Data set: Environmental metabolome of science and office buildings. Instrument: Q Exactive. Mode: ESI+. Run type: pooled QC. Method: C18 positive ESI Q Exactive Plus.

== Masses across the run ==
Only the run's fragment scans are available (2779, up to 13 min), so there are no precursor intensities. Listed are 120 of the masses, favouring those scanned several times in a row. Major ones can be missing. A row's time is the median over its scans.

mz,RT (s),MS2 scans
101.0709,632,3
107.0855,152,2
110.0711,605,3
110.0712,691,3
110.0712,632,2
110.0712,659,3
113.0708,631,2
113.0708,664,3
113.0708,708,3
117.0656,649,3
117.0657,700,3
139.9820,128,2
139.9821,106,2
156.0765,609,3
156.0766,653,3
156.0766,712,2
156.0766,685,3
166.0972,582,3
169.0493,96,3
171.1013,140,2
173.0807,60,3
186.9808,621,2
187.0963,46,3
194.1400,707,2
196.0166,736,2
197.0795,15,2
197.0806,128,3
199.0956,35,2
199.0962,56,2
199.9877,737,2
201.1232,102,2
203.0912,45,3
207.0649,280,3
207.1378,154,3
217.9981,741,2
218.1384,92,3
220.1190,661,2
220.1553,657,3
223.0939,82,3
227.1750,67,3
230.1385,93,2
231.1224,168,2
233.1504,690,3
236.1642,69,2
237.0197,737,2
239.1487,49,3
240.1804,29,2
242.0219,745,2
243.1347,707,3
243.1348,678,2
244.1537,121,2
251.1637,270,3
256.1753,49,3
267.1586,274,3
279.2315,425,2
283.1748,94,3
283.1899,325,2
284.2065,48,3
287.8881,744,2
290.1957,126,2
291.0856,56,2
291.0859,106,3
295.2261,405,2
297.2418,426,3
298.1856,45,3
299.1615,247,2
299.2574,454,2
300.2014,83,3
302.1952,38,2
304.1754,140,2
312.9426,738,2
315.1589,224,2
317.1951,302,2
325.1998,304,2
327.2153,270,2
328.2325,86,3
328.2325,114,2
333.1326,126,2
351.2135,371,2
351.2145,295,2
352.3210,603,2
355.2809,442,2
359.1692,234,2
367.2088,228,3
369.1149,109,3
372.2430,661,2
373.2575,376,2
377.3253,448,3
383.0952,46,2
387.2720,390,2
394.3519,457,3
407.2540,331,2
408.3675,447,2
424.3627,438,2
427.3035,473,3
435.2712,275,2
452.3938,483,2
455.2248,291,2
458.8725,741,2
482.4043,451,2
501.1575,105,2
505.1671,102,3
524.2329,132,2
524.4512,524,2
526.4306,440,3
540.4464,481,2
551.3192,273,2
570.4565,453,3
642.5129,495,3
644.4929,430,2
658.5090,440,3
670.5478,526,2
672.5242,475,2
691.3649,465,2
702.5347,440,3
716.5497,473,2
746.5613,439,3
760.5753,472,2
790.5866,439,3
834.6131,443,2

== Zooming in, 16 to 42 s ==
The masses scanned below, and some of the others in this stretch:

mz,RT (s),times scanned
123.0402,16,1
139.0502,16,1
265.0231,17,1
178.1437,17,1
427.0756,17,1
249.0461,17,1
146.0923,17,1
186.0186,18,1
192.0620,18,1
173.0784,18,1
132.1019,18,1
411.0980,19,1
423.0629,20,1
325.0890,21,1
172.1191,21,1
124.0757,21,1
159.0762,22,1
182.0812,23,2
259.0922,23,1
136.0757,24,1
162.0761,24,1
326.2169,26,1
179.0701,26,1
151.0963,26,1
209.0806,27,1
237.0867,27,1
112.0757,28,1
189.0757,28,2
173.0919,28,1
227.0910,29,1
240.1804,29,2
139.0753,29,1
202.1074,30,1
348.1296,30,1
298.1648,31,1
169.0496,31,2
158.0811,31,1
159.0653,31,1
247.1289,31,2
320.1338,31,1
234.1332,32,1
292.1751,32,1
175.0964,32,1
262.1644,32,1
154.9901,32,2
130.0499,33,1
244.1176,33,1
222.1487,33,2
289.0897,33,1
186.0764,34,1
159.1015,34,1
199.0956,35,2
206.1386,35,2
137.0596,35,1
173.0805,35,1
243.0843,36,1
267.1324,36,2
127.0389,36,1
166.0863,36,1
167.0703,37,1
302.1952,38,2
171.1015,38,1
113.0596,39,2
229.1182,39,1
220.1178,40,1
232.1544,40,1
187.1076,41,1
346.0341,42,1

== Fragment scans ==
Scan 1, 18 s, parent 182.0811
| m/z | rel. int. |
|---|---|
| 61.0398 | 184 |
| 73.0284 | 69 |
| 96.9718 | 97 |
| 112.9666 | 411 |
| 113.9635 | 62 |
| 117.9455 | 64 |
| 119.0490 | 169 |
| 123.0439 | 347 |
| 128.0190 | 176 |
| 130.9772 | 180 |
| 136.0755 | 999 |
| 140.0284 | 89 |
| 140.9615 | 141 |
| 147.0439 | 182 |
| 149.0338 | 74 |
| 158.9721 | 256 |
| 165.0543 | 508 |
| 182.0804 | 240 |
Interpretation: Ion C9H12NO3+, likely [M+H]+ of C9H11NO3; structure open. Confidence 0.99.
Peak formulas, by exact mass:
  182.0804: C9H12NO3+ (precursor)
  165.0543: C9H9O3+ (loss of NH3)
  147.0439: C9H7O2+ (loss of H2O + NH3)
  136.0755: C8H10NO+ (loss of CH2O2)
  123.0439: C7H7O2+ (loss of C2H5NO)
  119.0490: C8H7O+ (loss of CH5NO2)
  73.0284: C3H5O2+ (loss of C6H7NO)
Chance of each structure for C9H11NO3 [M+H]+:
  0.35 Tyrosine, NC(Cc1ccc(O)cc1)C(=O)O
  0.05 o-Tyrosine, NC(Cc1ccccc1O)C(=O)O
  0.60 something else

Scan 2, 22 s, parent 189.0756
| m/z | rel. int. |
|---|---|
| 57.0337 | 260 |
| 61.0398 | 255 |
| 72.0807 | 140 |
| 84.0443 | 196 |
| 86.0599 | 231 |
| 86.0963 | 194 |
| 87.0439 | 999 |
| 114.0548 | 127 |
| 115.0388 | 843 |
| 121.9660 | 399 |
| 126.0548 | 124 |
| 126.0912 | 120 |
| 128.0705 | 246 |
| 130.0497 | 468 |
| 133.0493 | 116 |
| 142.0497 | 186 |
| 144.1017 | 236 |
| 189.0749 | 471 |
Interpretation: Losses from the precursor: C5H8O4 to 57.0337. Small ions: 142.0497 C6H8NO3+, 133.0493 C5H9O4+, 130.0497 C5H8NO3+, 128.0705 C6H10NO2+, 126.0912 C7H12NO+, 126.0548 C6H8NO2+, 115.0388 C5H7O3+, 114.0548 C5H8NO2+, 87.0439 C4H7O2+, 86.0599 C4H8NO+, 84.0443 C4H6NO+, 57.0337 C3H5O+. Possible markers: 84.0443 (glutamate or glutamine fragment). No formula scored well. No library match.

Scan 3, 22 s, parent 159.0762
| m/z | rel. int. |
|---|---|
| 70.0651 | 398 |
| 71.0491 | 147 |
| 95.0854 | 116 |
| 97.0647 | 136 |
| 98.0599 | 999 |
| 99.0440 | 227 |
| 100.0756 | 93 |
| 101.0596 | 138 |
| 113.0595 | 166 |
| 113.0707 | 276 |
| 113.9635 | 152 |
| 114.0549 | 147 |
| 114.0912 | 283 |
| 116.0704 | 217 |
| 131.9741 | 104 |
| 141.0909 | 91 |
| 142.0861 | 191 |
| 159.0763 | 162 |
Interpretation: Ion C6H11N2O3+, likely [M+H]+ of C6H10N2O3; structure open. Confidence 0.77.
Peak formulas, by exact mass:
  159.0763: C6H11N2O3+ (precursor)
  116.0704: C5H10NO2+ (loss of HNCO)
  114.0549: C5H8NO2+ (loss of CH3NO)
  113.0707: C5H9N2O+ (loss of CH2O2)
  101.0596: C5H9O2+ (loss of CH2N2O)
  100.0756: C5H10NO+ (loss of CHNO2)
  99.0440: C5H7O2+ (loss of CH4N2O)
  98.0599: C5H8NO+ (loss of CH3NO2)
  71.0491: C4H7O+ (loss of C2H4N2O2)
  70.0651: C4H8N+ (loss of C2H3NO3)

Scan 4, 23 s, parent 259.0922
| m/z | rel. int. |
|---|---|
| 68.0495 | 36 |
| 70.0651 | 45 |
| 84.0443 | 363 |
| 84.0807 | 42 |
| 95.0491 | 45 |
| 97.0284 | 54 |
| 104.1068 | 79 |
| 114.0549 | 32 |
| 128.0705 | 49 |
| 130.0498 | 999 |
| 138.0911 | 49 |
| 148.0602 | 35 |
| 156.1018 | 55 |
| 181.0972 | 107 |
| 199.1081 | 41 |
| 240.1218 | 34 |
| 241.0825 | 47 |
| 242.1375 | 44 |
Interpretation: Composition C10H15N2O6+; not identified further. Confidence 1.00. Likely class: Carboxylic acids and derivatives.
Peak formulas, by exact mass:
  241.0825: C10H13N2O5+ (loss of H2O)
  181.0972: C9H13N2O2+ (loss of CH2O4)
  156.1018: C8H14NO2+ (loss of C2HNO4)
  138.0911: C8H12NO+ (loss of C2H3NO5)
  130.0498: C5H8NO3+ (loss of C5H7NO3)
  128.0705: C6H10NO2+ (loss of C4H5NO4)
  97.0284: C5H5O2+ (loss of C5H10N2O4)
  95.0491: C6H7O+ (loss of C4H8N2O5)
  84.0807: C5H10N+ (loss of C5H5NO6)
  84.0443: C4H6NO+ (loss of C6H9NO5)
  70.0651: C4H8N+ (loss of C6H7NO6)

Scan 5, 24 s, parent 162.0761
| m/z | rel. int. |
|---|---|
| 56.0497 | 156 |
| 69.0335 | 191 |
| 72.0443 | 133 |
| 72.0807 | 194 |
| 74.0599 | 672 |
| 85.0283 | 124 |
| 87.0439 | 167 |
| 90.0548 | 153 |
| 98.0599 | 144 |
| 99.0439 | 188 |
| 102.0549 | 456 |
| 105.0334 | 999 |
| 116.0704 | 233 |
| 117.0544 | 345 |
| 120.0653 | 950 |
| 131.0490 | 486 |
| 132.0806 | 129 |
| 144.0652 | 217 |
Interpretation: Ion C6H12NO4+, likely [M+H]+ of C6H11NO4; structure open. Confidence 0.98. Likely class: Carboxylic acids and derivatives.
Peak formulas, by exact mass:
  144.0652: C6H10NO3+ (loss of H2O)
  120.0653: C4H10NO3+ (loss of C2H2O)
  117.0544: C5H9O3+ (loss of CH3NO)
  116.0704: C5H10NO2+ (loss of CH2O2)
  102.0549: C4H8NO2+ (loss of C2H4O2)
  99.0439: C5H7O2+ (loss of CH5NO2)
  98.0599: C5H8NO+ (loss of CH2O2 + H2O)
  90.0548: C3H8NO2+ (loss of C3H4O2)
  87.0439: C4H7O2+ (loss of C2H5NO2)
  85.0283: C4H5O2+ (loss of C2H7NO2)
  74.0599: C3H8NO+ (loss of C3H4O3)
  72.0807: C4H10N+ (loss of C2H2O4)
  72.0443: C3H6NO+ (loss of C3H6O3)
  69.0335: C4H5O+ (loss of C2H7NO3)
  56.0497: C3H6N+ (loss of C3H6O4)

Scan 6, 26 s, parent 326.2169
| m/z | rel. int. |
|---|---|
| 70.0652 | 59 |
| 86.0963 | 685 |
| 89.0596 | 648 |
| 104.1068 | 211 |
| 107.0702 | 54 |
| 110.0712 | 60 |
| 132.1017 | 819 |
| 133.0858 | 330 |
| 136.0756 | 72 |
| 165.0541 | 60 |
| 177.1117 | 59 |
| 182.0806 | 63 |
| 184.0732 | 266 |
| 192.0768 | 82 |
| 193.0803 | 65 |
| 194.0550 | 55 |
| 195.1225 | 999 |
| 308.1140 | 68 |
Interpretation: Best ion formula, uncertain: C14H32NO7+. Another ion of the same compound would help confirm this. Confidence 0.77.
Peak formulas, by exact mass:
  195.1225: C8H19O5+ (loss of C6H13NO2)
  177.1117: C8H17O4+ (loss of C6H15NO3)
  165.0541: C9H9O3+
  136.0756: C8H10NO+
  133.0858: C6H13O3+ (loss of C8H19NO4)
  132.1017: C6H14NO2+ (loss of C8H18O5)
  107.0702: C4H11O3+
  104.1068: C5H14NO+
  89.0596: C4H9O2+
  86.0963: C5H12N+
  70.0652: C4H8N+

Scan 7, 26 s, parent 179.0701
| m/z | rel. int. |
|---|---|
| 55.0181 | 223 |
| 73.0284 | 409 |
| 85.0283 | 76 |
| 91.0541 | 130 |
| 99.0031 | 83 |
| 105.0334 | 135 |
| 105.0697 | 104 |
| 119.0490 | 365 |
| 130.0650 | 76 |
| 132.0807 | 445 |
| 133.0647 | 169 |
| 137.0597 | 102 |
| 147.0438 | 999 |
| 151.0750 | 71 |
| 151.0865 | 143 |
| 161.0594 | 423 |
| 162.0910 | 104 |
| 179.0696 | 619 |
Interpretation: Ion C10H11O3+, likely [M+H]+ of C10H10O3; structure open. Confidence 0.91.
Peak formulas, by exact mass:
  179.0696: C10H11O3+ (precursor)
  161.0594: C10H9O2+ (loss of H2O)
  151.0750: C9H11O2+ (loss of CO)
  147.0438: C9H7O2+ (loss of CH4O)
  137.0597: C8H9O2+ (loss of C2H2O)
  133.0647: C9H9O+ (loss of CH2O2)
  119.0490: C8H7O+ (loss of C2H4O2)
  105.0697: C8H9+ (loss of C2H2O3)
  105.0334: C7H5O+ (loss of C3H6O2)
  91.0541: C7H7+ (loss of C3H4O3)
  85.0283: C4H5O2+ (loss of C6H6O)
  73.0284: C3H5O2+ (loss of C7H6O)
  55.0181: C3H3O+ (loss of C7H8O2)

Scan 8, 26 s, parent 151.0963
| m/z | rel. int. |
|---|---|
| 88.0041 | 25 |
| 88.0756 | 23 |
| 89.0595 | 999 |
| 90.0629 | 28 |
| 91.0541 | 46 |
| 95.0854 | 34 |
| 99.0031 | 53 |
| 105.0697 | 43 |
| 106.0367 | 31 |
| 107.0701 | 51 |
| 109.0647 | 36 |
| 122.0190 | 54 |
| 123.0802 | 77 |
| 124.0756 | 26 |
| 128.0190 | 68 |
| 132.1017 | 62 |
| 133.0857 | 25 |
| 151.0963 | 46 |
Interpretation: [M+H]+ of C6H14O4; best candidate, uncertain: Triethylene glycol, OCCOCCOCCO. Confidence 0.52.
Peak formulas, by exact mass:
  151.0963: C6H15O4+ (precursor)
  107.0701: C4H11O3+ (loss of C2H4O)
  89.0595: C4H9O2+ (loss of C2H6O2)
Chance of each structure for C6H14O4 [M+H]+:
  0.52 Triethylene glycol, OCCOCCOCCO
  0.48 something else

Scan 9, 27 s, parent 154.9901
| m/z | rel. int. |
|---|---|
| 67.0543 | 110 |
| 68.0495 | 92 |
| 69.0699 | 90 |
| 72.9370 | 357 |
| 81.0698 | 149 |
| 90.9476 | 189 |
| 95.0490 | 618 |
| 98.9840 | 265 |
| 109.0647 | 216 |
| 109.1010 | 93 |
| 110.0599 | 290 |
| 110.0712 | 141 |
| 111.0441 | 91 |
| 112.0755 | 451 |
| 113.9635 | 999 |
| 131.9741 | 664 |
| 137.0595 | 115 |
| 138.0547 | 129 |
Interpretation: Likely iron adduct ion: FeC4H7N2O+. Confidence 0.89.

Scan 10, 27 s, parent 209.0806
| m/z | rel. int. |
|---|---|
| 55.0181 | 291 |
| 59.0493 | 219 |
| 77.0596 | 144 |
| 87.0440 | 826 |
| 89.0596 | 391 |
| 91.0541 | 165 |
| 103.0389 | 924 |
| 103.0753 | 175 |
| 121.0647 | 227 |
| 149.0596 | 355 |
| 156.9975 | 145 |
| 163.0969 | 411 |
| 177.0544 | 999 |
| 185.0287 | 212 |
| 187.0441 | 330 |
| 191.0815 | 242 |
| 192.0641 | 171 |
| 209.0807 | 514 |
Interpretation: Composition C11H13O4+; not identified further. Confidence 1.00.
Peak formulas, by exact mass:
  209.0807: C11H13O4+ (precursor)
  177.0544: C10H9O3+ (loss of CH4O)
  149.0596: C9H9O2+ (loss of C2H4O2)
  121.0647: C8H9O+ (loss of C3H4O3)
  103.0389: C4H7O3+ (loss of C7H6O)
  91.0541: C7H7+ (loss of C4H6O4)
  89.0596: C4H9O2+ (loss of C7H4O2)
  87.0440: C4H7O2+ (loss of C7H6O2)
  77.0596: C3H9O2+ (loss of C8H4O2)
  59.0493: C3H7O+ (loss of C8H6O3)
  55.0181: C3H3O+ (loss of C8H10O3)

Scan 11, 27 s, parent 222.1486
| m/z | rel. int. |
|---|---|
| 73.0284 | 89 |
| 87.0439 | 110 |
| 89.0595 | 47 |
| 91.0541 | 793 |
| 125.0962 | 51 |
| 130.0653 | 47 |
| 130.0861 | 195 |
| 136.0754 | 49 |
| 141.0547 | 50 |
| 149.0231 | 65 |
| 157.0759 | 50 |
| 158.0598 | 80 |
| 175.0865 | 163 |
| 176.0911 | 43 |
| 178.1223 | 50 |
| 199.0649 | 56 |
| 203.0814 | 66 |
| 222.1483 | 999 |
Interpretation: Composition C13H20NO2+; not identified further. Confidence 0.99.
Peak formulas, by exact mass:
  222.1483: C13H20NO2+ (precursor)
  178.1223: C11H16NO+ (loss of C2H4O)
  136.0754: C8H10NO+ (loss of C5H10O)
  130.0861: C6H12NO2+ (loss of C7H8)
  125.0962: C8H13O+ (loss of C5H7NO)
  91.0541: C7H7+ (loss of C6H13NO2)
  87.0439: C4H7O2+ (loss of C9H13N)
  73.0284: C3H5O2+ (loss of C10H15N)

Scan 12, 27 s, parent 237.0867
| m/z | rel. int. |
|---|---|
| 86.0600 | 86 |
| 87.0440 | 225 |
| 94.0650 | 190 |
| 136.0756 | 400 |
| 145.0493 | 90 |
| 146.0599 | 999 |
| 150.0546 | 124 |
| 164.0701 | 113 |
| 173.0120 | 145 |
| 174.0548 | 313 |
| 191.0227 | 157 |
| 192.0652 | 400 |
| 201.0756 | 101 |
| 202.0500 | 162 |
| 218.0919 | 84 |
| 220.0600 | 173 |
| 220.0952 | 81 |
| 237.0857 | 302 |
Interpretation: Likely calcium adduct ion: CaC7H19NO5+. Confidence 0.56.

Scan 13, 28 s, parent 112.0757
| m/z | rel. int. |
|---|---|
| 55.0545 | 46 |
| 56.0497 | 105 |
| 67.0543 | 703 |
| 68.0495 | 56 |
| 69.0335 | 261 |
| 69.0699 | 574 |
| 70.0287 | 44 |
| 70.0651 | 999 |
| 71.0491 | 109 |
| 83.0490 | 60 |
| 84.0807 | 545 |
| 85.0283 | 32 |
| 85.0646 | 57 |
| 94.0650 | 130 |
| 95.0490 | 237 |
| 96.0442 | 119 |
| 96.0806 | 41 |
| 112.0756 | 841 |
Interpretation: Composition C6H10NO+; not identified further. Confidence 0.99.
Peak formulas, by exact mass:
  112.0756: C6H10NO+ (precursor)
  96.0442: C5H6NO+ (loss of CH4)
  95.0490: C6H7O+ (loss of NH3)
  94.0650: C6H8N+ (loss of H2O)
  85.0646: C5H9O+ (loss of HCN)
  84.0807: C5H10N+ (loss of CO)
  83.0490: C5H7O+ (loss of CH3N)
  71.0491: C4H7O+ (loss of C2H3N)
  70.0651: C4H8N+ (loss of C2H2O)
  70.0287: C3H4NO+ (loss of C3H6)
  69.0699: C5H9+ (loss of HNCO)
  69.0335: C4H5O+ (loss of C2H5N)
  68.0495: C4H6N+ (loss of C2H4O)
  67.0543: C5H7+ (loss of CH3NO)
  56.0497: C3H6N+ (loss of C3H4O)
  55.0545: C4H7+ (loss of C2H3NO)

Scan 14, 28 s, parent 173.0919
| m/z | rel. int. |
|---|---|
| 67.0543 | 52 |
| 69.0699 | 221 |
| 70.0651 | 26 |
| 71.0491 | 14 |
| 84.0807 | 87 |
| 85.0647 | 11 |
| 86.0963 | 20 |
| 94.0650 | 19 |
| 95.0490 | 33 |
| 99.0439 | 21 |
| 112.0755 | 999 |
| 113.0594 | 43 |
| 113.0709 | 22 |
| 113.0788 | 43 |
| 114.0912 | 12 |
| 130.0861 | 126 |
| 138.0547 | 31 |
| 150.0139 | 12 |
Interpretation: Ion C7H13N2O3+, likely [M+H]+ of C7H12N2O3; structure open. Confidence 0.84.
Peak formulas, by exact mass:
  130.0861: C6H12NO2+ (loss of HNCO)
  113.0594: C6H9O2+ (loss of CH4N2O)
  112.0755: C6H10NO+ (loss of CH3NO2)
  84.0807: C5H10N+ (loss of C2H3NO3)
  69.0699: C5H9+ (loss of C2H4N2O3)
  67.0543: C5H7+ (loss of C2H6N2O3)

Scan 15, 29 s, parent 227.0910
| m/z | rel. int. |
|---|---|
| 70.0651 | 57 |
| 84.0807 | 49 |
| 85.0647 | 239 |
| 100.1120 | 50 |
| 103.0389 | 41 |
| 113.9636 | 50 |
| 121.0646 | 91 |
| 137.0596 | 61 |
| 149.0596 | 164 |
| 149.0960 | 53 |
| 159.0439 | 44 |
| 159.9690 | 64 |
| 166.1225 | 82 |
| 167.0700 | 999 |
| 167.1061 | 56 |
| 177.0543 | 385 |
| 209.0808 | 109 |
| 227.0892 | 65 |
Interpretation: Ion C11H15O5+, likely [M+H]+ of C11H14O5; structure open. Confidence 0.94.
Peak formulas, by exact mass:
  227.0892: C11H15O5+ (precursor)
  209.0808: C11H13O4+ (loss of H2O)
  177.0543: C10H9O3+
  167.0700: C9H11O3+ (loss of C2H4O2)
  159.0439: C10H7O2+
  149.0960: C10H13O+ (loss of CH2O4)
  149.0596: C9H9O2+ (loss of C2H6O3)
  137.0596: C8H9O2+ (loss of C3H6O3)
  121.0646: C8H9O+ (loss of C3H6O4)
  103.0389: C4H7O3+ (loss of C7H8O2)
  85.0647: C5H9O+ (loss of C6H6O4)

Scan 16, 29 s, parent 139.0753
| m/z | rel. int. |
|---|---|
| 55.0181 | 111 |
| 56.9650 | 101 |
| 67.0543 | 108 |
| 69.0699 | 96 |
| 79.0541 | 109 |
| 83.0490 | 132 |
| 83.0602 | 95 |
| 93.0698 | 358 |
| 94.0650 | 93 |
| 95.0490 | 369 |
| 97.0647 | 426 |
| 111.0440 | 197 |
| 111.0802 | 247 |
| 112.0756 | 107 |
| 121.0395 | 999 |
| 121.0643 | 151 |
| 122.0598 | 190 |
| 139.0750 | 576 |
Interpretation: Composition C8H11O2+; not identified further. Confidence 1.00.
Peak formulas, by exact mass:
  139.0750: C8H11O2+ (precursor)
  121.0643: C8H9O+ (loss of H2O)
  111.0802: C7H11O+ (loss of CO)
  111.0440: C6H7O2+ (loss of C2H4)
  97.0647: C6H9O+ (loss of C2H2O)
  95.0490: C6H7O+ (loss of C2H4O)
  93.0698: C7H9+ (loss of CH2O2)
  83.0490: C5H7O+ (loss of C3H4O)
  79.0541: C6H7+ (loss of C2H4O2)
  69.0699: C5H9+ (loss of C3H2O2)
  67.0543: C5H7+ (loss of C3H4O2)
  55.0181: C3H3O+ (loss of C5H8O)

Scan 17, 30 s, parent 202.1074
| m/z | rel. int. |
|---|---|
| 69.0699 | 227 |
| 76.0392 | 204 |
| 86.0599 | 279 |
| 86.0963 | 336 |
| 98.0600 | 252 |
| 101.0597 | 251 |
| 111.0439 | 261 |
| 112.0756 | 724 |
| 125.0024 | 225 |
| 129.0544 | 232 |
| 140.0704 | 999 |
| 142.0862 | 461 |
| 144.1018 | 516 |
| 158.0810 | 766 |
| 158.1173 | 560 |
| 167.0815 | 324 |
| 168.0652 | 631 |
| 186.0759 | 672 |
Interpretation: Ion C9H16NO4+, likely [M+H]+ of C9H15NO4; structure open. Confidence 0.84.
Peak formulas, by exact mass:
  186.0759: C8H12NO4+ (loss of CH4)
  168.0652: C8H10NO3+
  158.1173: C8H16NO2+ (loss of CO2)
  158.0810: C7H12NO3+ (loss of C2H4O)
  144.1018: C7H14NO2+ (loss of C2H2O2)
  142.0862: C7H12NO2+ (loss of C2H4O2)
  140.0704: C7H10NO2+ (loss of C2H6O2)
  129.0544: C6H9O3+ (loss of C3H7NO)
  112.0756: C6H10NO+ (loss of C3H6O3)
  111.0439: C6H7O2+ (loss of C3H9NO2)
  101.0597: C5H9O2+ (loss of C4H7NO2)
  98.0600: C5H8NO+ (loss of C4H8O3)
  86.0963: C5H12N+ (loss of C4H4O4)
  86.0599: C4H8NO+ (loss of C5H8O3)
  76.0392: C2H6NO2+ (loss of C7H10O2)
  69.0699: C5H9+ (loss of C4H7NO4)

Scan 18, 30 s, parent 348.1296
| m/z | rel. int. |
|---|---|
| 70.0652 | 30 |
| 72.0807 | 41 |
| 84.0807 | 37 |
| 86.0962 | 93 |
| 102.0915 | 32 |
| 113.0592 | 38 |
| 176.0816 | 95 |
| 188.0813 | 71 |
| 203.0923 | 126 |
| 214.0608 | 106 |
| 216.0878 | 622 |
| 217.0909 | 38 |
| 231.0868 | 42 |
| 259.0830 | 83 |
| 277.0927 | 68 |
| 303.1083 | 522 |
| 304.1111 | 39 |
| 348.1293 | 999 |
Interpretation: Likely Kinetin Riboside, OCC1OC(n2cnc3c(NCc4ccco4)ncnc32)C(O)C1O or a close isomer (C15H17N5O5, [M+H]+). Confidence 0.89.
Peak formulas, by exact mass:
  348.1293: C15H18N5O5+ (precursor)
  303.1083: C14H15N4O4+ (loss of CH3NO)
  277.0927: C12H13N4O4+ (loss of C3H5NO)
  259.0830: C12H11N4O3+ (loss of C3H7NO2)
  231.0868: C11H11N4O2+ (loss of C4H7NO3)
  216.0878: C10H10N5O+ (loss of C5H8O4)
  214.0608: C11H8N3O2+ (loss of C4H10N2O3)
  203.0923: C10H11N4O+ (loss of C5H7NO4)
  188.0813: C10H10N3O+ (loss of C5H8N2O4)
  176.0816: C9H10N3O+ (loss of C6H8N2O4)
  113.0592: C6H9O2+
  102.0915: C5H12NO+
  86.0962: C5H12N+
  84.0807: C5H10N+
  72.0807: C4H10N+
  70.0652: C4H8N+
Chance of each structure for C15H17N5O5 [M+H]+:
  0.47 Kinetin Riboside, OCC1OC(n2cnc3c(NCc4ccco4)ncnc32)C(O)C1O
  0.06 CC#Cc1nc(N)c2c(C(N)=O)cn(C3OC(CO)C(O)C3O)c2n1
  0.47 something else

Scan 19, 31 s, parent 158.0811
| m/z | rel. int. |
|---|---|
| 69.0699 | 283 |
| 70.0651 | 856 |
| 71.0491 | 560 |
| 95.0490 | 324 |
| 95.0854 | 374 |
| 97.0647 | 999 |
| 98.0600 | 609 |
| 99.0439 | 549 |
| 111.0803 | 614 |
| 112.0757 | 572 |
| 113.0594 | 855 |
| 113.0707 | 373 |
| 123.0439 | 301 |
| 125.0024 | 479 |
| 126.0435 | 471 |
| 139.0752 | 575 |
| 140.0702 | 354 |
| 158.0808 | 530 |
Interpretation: Composition C7H12NO3+; not identified further. Confidence 0.99.
Peak formulas, by exact mass:
  158.0808: C7H12NO3+ (precursor)
  140.0702: C7H10NO2+ (loss of H2O)
  123.0439: C7H7O2+ (loss of H2O + NH3)
  113.0594: C6H9O2+ (loss of CH3NO)
  112.0757: C6H10NO+ (loss of CH2O2)
  99.0439: C5H7O2+ (loss of C2H5NO)
  98.0600: C5H8NO+ (loss of C2H4O2)
  97.0647: C6H9O+ (loss of CH3NO2)
  95.0490: C6H7O+ (loss of CH5NO2)
  71.0491: C4H7O+ (loss of C3H5NO2)
  70.0651: C4H8N+ (loss of C3H4O3)
  69.0699: C5H9+ (loss of C2H3NO3)

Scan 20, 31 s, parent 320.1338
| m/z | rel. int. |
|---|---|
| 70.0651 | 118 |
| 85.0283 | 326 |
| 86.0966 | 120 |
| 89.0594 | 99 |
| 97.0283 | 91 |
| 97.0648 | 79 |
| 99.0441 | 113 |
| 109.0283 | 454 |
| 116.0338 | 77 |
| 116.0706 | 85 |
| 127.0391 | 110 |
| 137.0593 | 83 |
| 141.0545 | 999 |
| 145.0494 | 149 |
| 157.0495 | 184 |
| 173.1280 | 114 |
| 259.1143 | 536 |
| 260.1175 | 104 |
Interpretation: Ion C13H22NO8+, likely [M+NH4]+ of C13H18O8; structure open. Confidence 0.96.
Peak formulas, by exact mass:
  157.0495: C7H9O4+ (loss of C6H13NO4)
  145.0494: C6H9O4+ (loss of C7H13NO4)
  141.0545: C7H9O3+ (loss of C6H13NO5)
  137.0593: C8H9O2+ (loss of C5H13NO6)
  127.0391: C6H7O3+ (loss of C7H15NO5)
  109.0283: C6H5O2+
  99.0441: C5H7O2+
  97.0648: C6H9O+
  97.0283: C5H5O2+
  89.0594: C4H9O2+
  85.0283: C4H5O2+

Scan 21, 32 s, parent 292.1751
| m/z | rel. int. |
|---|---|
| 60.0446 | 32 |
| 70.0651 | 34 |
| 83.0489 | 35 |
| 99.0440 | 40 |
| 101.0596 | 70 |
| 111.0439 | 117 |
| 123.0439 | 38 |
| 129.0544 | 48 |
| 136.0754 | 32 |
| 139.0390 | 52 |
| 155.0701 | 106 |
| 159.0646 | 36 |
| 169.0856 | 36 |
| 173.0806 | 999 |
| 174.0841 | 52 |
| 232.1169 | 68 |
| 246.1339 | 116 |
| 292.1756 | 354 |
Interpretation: Composition C13H26NO6+; not identified further. Confidence 0.99.
Peak formulas, by exact mass:
  292.1756: C13H26NO6+ (precursor)
  246.1339: C11H20NO5+ (loss of C2H6O)
  232.1169: C10H18NO5+ (loss of C3H8O)
  173.0806: C8H13O4+ (loss of C5H13NO2)
  155.0701: C8H11O3+
  139.0390: C7H7O3+
  129.0544: C6H9O3+ (loss of C7H17NO3)
  111.0439: C6H7O2+
  101.0596: C5H9O2+ (loss of C8H17NO4)

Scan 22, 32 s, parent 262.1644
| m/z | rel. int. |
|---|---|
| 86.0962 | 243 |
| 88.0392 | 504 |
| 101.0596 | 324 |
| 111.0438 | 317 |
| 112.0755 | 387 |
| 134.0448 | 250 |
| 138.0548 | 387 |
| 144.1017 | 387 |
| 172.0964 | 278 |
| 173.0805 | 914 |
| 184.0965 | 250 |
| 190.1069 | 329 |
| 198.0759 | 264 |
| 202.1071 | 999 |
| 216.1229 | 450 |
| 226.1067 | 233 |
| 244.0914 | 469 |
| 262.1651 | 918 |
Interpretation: Best ion formula, uncertain: C12H24NO5+. Confidence 0.63.
Peak formulas, by exact mass:
  262.1651: C12H24NO5+ (precursor)
  216.1229: C10H18NO4+ (loss of C2H6O)
  202.1071: C9H16NO4+ (loss of C3H8O)
  190.1069: C8H16NO4+ (loss of C4H8O)
  184.0965: C9H14NO3+
  173.0805: C8H13O4+ (loss of C4H11NO)
  172.0964: C8H14NO3+ (loss of C4H10O2)
  144.1017: C7H14NO2+ (loss of C5H10O3)
  138.0548: C7H8NO2+
  134.0448: C4H8NO4+ (loss of C8H16O)
  112.0755: C6H10NO+ (loss of C6H14O4)
  111.0438: C6H7O2+
  101.0596: C5H9O2+ (loss of C7H15NO3)
  88.0392: C3H6NO2+ (loss of C9H18O3)
  86.0962: C5H12N+ (loss of C7H12O5)

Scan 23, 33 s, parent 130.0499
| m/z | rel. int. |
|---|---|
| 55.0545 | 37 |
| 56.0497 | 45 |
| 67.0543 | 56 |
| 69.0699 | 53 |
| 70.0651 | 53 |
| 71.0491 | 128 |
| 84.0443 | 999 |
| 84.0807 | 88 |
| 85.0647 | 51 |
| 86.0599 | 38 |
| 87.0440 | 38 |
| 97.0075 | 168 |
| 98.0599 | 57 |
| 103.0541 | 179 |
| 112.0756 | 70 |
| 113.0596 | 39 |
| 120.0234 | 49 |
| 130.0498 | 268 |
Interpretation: Composition C5H8NO3+; not identified further. Confidence 1.00.
Peak formulas, by exact mass:
  130.0498: C5H8NO3+ (precursor)
  84.0443: C4H6NO+ (loss of CH2O2)
  71.0491: C4H7O+ (loss of CHNO2)
  56.0497: C3H6N+ (loss of C2H2O3)

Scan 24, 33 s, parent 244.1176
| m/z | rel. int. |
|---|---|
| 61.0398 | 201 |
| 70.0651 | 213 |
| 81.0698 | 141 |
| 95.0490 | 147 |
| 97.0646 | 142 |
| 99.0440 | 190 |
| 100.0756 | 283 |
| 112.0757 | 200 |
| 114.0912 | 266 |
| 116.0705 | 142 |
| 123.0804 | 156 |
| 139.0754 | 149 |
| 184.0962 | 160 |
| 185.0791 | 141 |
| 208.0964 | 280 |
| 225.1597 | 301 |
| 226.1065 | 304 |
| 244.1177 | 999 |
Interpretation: Elutes with scan 15, and together they fit one molecule, C11H14O5, as [M+H]+ there and [M+NH4]+ here. That would make the ion C11H18NO5+.
Peak formulas, by exact mass:
  244.1177: C11H18NO5+ (precursor)
  226.1065: C11H16NO4+ (loss of H2O)
  208.0964: C11H14NO3+ (loss of 2 H2O)
  184.0962: C9H14NO3+ (loss of C2H4O2)
  139.0754: C8H11O2+ (loss of C3H7NO3)
  123.0804: C8H11O+ (loss of C3H7NO4)
  116.0705: C5H10NO2+ (loss of C6H8O3)
  114.0912: C6H12NO+ (loss of C5H6O4)
  112.0757: C6H10NO+ (loss of C5H8O4)
  100.0756: C5H10NO+ (loss of C6H8O4)
  99.0440: C5H7O2+ (loss of C6H11NO3)
  97.0646: C6H9O+ (loss of C5H9NO4)
  95.0490: C6H7O+ (loss of C5H11NO4)
  81.0698: C6H9+ (loss of C5H9NO5)
  70.0651: C4H8N+ (loss of C7H10O5)

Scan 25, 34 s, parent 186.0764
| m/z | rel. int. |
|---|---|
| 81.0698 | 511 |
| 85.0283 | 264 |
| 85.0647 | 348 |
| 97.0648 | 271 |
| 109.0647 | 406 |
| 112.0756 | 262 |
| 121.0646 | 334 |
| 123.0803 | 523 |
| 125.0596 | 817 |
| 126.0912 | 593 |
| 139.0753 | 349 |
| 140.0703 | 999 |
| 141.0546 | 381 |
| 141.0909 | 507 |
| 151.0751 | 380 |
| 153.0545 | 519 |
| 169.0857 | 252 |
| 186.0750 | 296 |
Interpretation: Ion C8H12NO4+, likely [M+H]+ of C8H11NO4; structure open. Confidence 0.70.
Peak formulas, by exact mass:
  186.0750: C8H12NO4+ (precursor)
  141.0546: C7H9O3+ (loss of CH3NO)
  140.0703: C7H10NO2+ (loss of CH2O2)
  125.0596: C7H9O2+ (loss of CH3NO2)
  112.0756: C6H10NO+ (loss of C2H2O3)
  109.0647: C7H9O+ (loss of CH3NO3)
  97.0648: C6H9O+ (loss of C2H3NO3)
  85.0647: C5H9O+ (loss of C3H3NO3)
  85.0283: C4H5O2+ (loss of C4H7NO2)
  81.0698: C6H9+ (loss of C2H3NO4)

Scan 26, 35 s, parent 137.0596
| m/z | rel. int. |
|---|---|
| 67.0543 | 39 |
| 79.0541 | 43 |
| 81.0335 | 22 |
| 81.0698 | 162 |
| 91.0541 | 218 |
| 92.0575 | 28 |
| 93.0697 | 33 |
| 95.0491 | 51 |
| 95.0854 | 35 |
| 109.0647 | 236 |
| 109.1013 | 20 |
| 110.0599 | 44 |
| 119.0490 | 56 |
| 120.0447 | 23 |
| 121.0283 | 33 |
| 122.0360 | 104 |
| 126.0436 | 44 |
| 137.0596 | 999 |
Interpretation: Composition C8H9O2+; not identified further. Confidence 1.00.
Peak formulas, by exact mass:
  137.0596: C8H9O2+ (precursor)
  122.0360: C7H6O2+•
  121.0283: C7H5O2+ (loss of CH4)
  119.0490: C8H7O+ (loss of H2O)
  109.0647: C7H9O+ (loss of CO)
  95.0491: C6H7O+ (loss of C2H2O)
  93.0697: C7H9+ (loss of CO2)
  91.0541: C7H7+ (loss of CH2O2)
  81.0698: C6H9+ (loss of C2O2)
  81.0335: C5H5O+ (loss of C3H4O)
  79.0541: C6H7+ (loss of C2H2O2)
  67.0543: C5H7+ (loss of C3H2O2)

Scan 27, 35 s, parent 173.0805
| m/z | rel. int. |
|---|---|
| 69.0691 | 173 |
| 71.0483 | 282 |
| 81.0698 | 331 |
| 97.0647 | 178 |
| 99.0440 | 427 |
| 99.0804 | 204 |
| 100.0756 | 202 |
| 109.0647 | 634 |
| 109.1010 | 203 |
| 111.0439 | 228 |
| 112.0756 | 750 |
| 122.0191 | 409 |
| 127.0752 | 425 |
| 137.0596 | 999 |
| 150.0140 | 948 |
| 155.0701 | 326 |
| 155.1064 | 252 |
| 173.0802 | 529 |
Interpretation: Composition C8H13O4+; not identified further. Confidence 0.97.
Peak formulas, by exact mass:
  173.0802: C8H13O4+ (precursor)
  155.0701: C8H11O3+ (loss of H2O)
  137.0596: C8H9O2+ (loss of 2 H2O)
  127.0752: C7H11O2+ (loss of CH2O2)
  111.0439: C6H7O2+ (loss of C2H6O2)
  109.0647: C7H9O+ (loss of CH2O2 + H2O)
  99.0804: C6H11O+ (loss of C2H2O3)
  99.0440: C5H7O2+ (loss of C3H6O2)
  97.0647: C6H9O+ (loss of C2H4O3)
  81.0698: C6H9+ (loss of C2H4O4)
  71.0483: C4H7O+ (loss of C4H6O3)
  69.0691: C5H9+ (loss of C3H4O4)

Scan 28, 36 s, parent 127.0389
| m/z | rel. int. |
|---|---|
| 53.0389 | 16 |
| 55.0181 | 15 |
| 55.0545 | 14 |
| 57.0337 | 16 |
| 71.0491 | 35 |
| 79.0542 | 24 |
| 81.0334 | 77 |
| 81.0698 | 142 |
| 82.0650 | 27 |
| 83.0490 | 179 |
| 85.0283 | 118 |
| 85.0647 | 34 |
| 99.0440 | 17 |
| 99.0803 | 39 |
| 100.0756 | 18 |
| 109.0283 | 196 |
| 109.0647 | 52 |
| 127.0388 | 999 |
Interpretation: Composition C6H7O3+; not identified further. Confidence 1.00.
Peak formulas, by exact mass:
  127.0388: C6H7O3+ (precursor)
  109.0283: C6H5O2+ (loss of H2O)
  99.0440: C5H7O2+ (loss of CO)
  85.0283: C4H5O2+ (loss of C2H2O)
  83.0490: C5H7O+ (loss of CO2)
  81.0334: C5H5O+ (loss of CH2O2)
  71.0491: C4H7O+ (loss of C2O2)
  57.0337: C3H5O+ (loss of C3H2O2)
  55.0545: C4H7+ (loss of C2O3)
  55.0181: C3H3O+ (loss of C3H4O2)
  53.0389: C4H5+ (loss of C2H2O3)

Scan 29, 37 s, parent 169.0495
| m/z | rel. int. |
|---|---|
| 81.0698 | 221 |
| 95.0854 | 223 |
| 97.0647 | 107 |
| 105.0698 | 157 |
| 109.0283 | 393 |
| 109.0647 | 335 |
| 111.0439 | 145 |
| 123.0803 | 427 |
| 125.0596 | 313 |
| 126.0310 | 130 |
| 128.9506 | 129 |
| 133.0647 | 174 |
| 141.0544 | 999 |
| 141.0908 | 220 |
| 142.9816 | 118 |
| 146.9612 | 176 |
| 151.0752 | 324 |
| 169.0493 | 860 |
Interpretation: Ion C8H9O4+, likely [M+H]+ of C8H8O4; structure open. Confidence 0.95.
Peak formulas, by exact mass:
  169.0493: C8H9O4+ (precursor)
  141.0544: C7H9O3+ (loss of CO)
  126.0310: C6H6O3+•
  125.0596: C7H9O2+ (loss of CO2)
  111.0439: C6H7O2+ (loss of C2H2O2)
  109.0283: C6H5O2+ (loss of C2H4O2)
  97.0647: C6H9O+ (loss of C2O3)
  81.0698: C6H9+ (loss of C2O4)
Chance of each structure for C8H8O4 [M+H]+:
  0.18 2,6-Dimethoxyquinone, COC1=CC(=O)C=C(OC)C1=O
  0.14 2,5-Dimethoxy-1,4-benzoquinone, COC1=CC(=O)C(OC)=CC1=O
  0.05 4,5-dimethoxycyclohexa-3,5-diene-1,2-dione, COC1=CC(=O)C(=O)C=C1OC
  0.04 3,5-dimethoxycyclohexa-3,5-diene-1,2-dione, COC1=CC(=O)C(=O)C(OC)=C1
  0.59 something else

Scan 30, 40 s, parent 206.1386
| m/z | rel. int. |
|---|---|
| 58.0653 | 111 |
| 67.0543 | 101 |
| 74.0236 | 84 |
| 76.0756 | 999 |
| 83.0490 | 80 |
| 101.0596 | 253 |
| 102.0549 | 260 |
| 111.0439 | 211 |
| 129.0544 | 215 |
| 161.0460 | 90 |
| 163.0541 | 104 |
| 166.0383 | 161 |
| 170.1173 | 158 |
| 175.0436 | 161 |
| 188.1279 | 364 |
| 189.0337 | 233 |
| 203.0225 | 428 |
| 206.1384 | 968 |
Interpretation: Ion C9H20NO4+, likely [M+H]+ of C9H19NO4; structure open. Confidence 0.98.
Peak formulas, by exact mass:
  206.1384: C9H20NO4+ (precursor)
  188.1279: C9H18NO3+ (loss of H2O)
  170.1173: C9H16NO2+ (loss of 2 H2O)
  129.0544: C6H9O3+
  111.0439: C6H7O2+
  102.0549: C4H8NO2+ (loss of C5H12O2)
  101.0596: C5H9O2+ (loss of C4H11NO2)
  83.0490: C5H7O+
  76.0756: C3H10NO+ (loss of C6H10O3)
  74.0236: C2H4NO2+ (loss of C7H16O2)
  67.0543: C5H7+
  58.0653: C3H8N+ (loss of C6H12O4)
Chance of each structure for C9H19NO4 [M+H]+:
  0.25 Dexpanthenol, CC(C)(CO)C(O)C(=O)NCCCO
  0.75 something else

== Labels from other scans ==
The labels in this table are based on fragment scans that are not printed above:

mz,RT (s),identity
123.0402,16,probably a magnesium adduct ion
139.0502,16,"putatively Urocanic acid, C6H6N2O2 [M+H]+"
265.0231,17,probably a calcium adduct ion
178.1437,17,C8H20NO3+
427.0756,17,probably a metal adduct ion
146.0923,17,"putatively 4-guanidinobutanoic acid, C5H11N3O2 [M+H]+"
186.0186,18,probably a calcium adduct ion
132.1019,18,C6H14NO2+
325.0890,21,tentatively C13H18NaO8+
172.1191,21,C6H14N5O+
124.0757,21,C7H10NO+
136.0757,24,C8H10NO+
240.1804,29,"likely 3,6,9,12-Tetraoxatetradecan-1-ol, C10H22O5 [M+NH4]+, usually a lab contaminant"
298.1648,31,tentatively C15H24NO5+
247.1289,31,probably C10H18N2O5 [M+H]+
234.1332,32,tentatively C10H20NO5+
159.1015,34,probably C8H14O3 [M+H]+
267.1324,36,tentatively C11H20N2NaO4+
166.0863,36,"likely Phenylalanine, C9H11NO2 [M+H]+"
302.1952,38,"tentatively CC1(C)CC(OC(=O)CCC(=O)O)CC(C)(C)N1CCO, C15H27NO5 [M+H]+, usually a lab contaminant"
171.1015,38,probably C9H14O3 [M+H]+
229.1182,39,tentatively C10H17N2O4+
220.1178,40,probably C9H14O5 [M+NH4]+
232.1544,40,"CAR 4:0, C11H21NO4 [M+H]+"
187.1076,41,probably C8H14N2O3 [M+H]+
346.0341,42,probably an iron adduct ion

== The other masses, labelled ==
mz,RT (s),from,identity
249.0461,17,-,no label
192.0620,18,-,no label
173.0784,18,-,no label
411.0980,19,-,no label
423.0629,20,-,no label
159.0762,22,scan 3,probably C6H10N2O3 [M+H]+
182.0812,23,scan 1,probably C9H11NO3 [M+H]+
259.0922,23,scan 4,C10H15N2O6+
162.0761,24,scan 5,probably C6H11NO4 [M+H]+
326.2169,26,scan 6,tentatively C14H32NO7+
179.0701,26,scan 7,probably C10H10O3 [M+H]+
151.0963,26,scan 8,"tentatively Triethylene glycol, C6H14O4 [M+H]+, usually a lab contaminant"
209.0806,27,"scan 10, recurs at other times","C11H13O4+ (perhaps background, or a peak's tail)"
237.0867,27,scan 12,probably a calcium adduct ion
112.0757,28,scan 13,C6H10NO+
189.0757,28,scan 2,no label
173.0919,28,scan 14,probably C7H12N2O3 [M+H]+
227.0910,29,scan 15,probably C11H14O5 [M+H]+
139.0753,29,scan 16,C8H11O2+
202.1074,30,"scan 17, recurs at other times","probably C9H15NO4 [M+H]+ (perhaps background, or a peak's tail)"
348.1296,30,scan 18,"likely Kinetin Riboside or an isomer, C15H17N5O5 [M+H]+"
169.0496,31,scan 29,probably C8H8O4 [M+H]+
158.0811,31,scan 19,C7H12NO3+
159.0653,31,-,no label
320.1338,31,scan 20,probably C13H18O8 [M+NH4]+
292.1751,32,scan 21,C13H26NO6+
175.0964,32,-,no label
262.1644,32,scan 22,tentatively C12H24NO5+
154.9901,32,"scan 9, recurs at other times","probably an iron adduct ion (perhaps background, or a peak's tail)"
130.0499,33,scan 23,C5H8NO3+
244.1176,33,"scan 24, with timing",probably [M+NH4]+ of the molecule that gives 227.0910 (C11H14O5)
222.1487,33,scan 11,C13H20NO2+
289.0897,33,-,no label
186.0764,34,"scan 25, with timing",probably [M+NH4]+ of the molecule that gives 169.0496 (C8H8O4)
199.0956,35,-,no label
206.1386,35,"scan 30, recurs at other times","probably C9H19NO4 [M+H]+ (perhaps background, or a peak's tail)"
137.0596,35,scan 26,C8H9O2+
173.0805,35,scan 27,C8H13O4+
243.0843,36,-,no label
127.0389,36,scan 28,C6H7O3+
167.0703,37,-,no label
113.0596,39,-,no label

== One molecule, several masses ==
- At 29 s, 2 masses probably come from one molecule, C11H14O5: 227.0910 [M+H]+ and 244.1176 [M+NH4]+.
- At 31 s, 2 masses probably come from one molecule, C8H8O4: 169.0496 [M+H]+ and 186.0764 [M+NH4]+.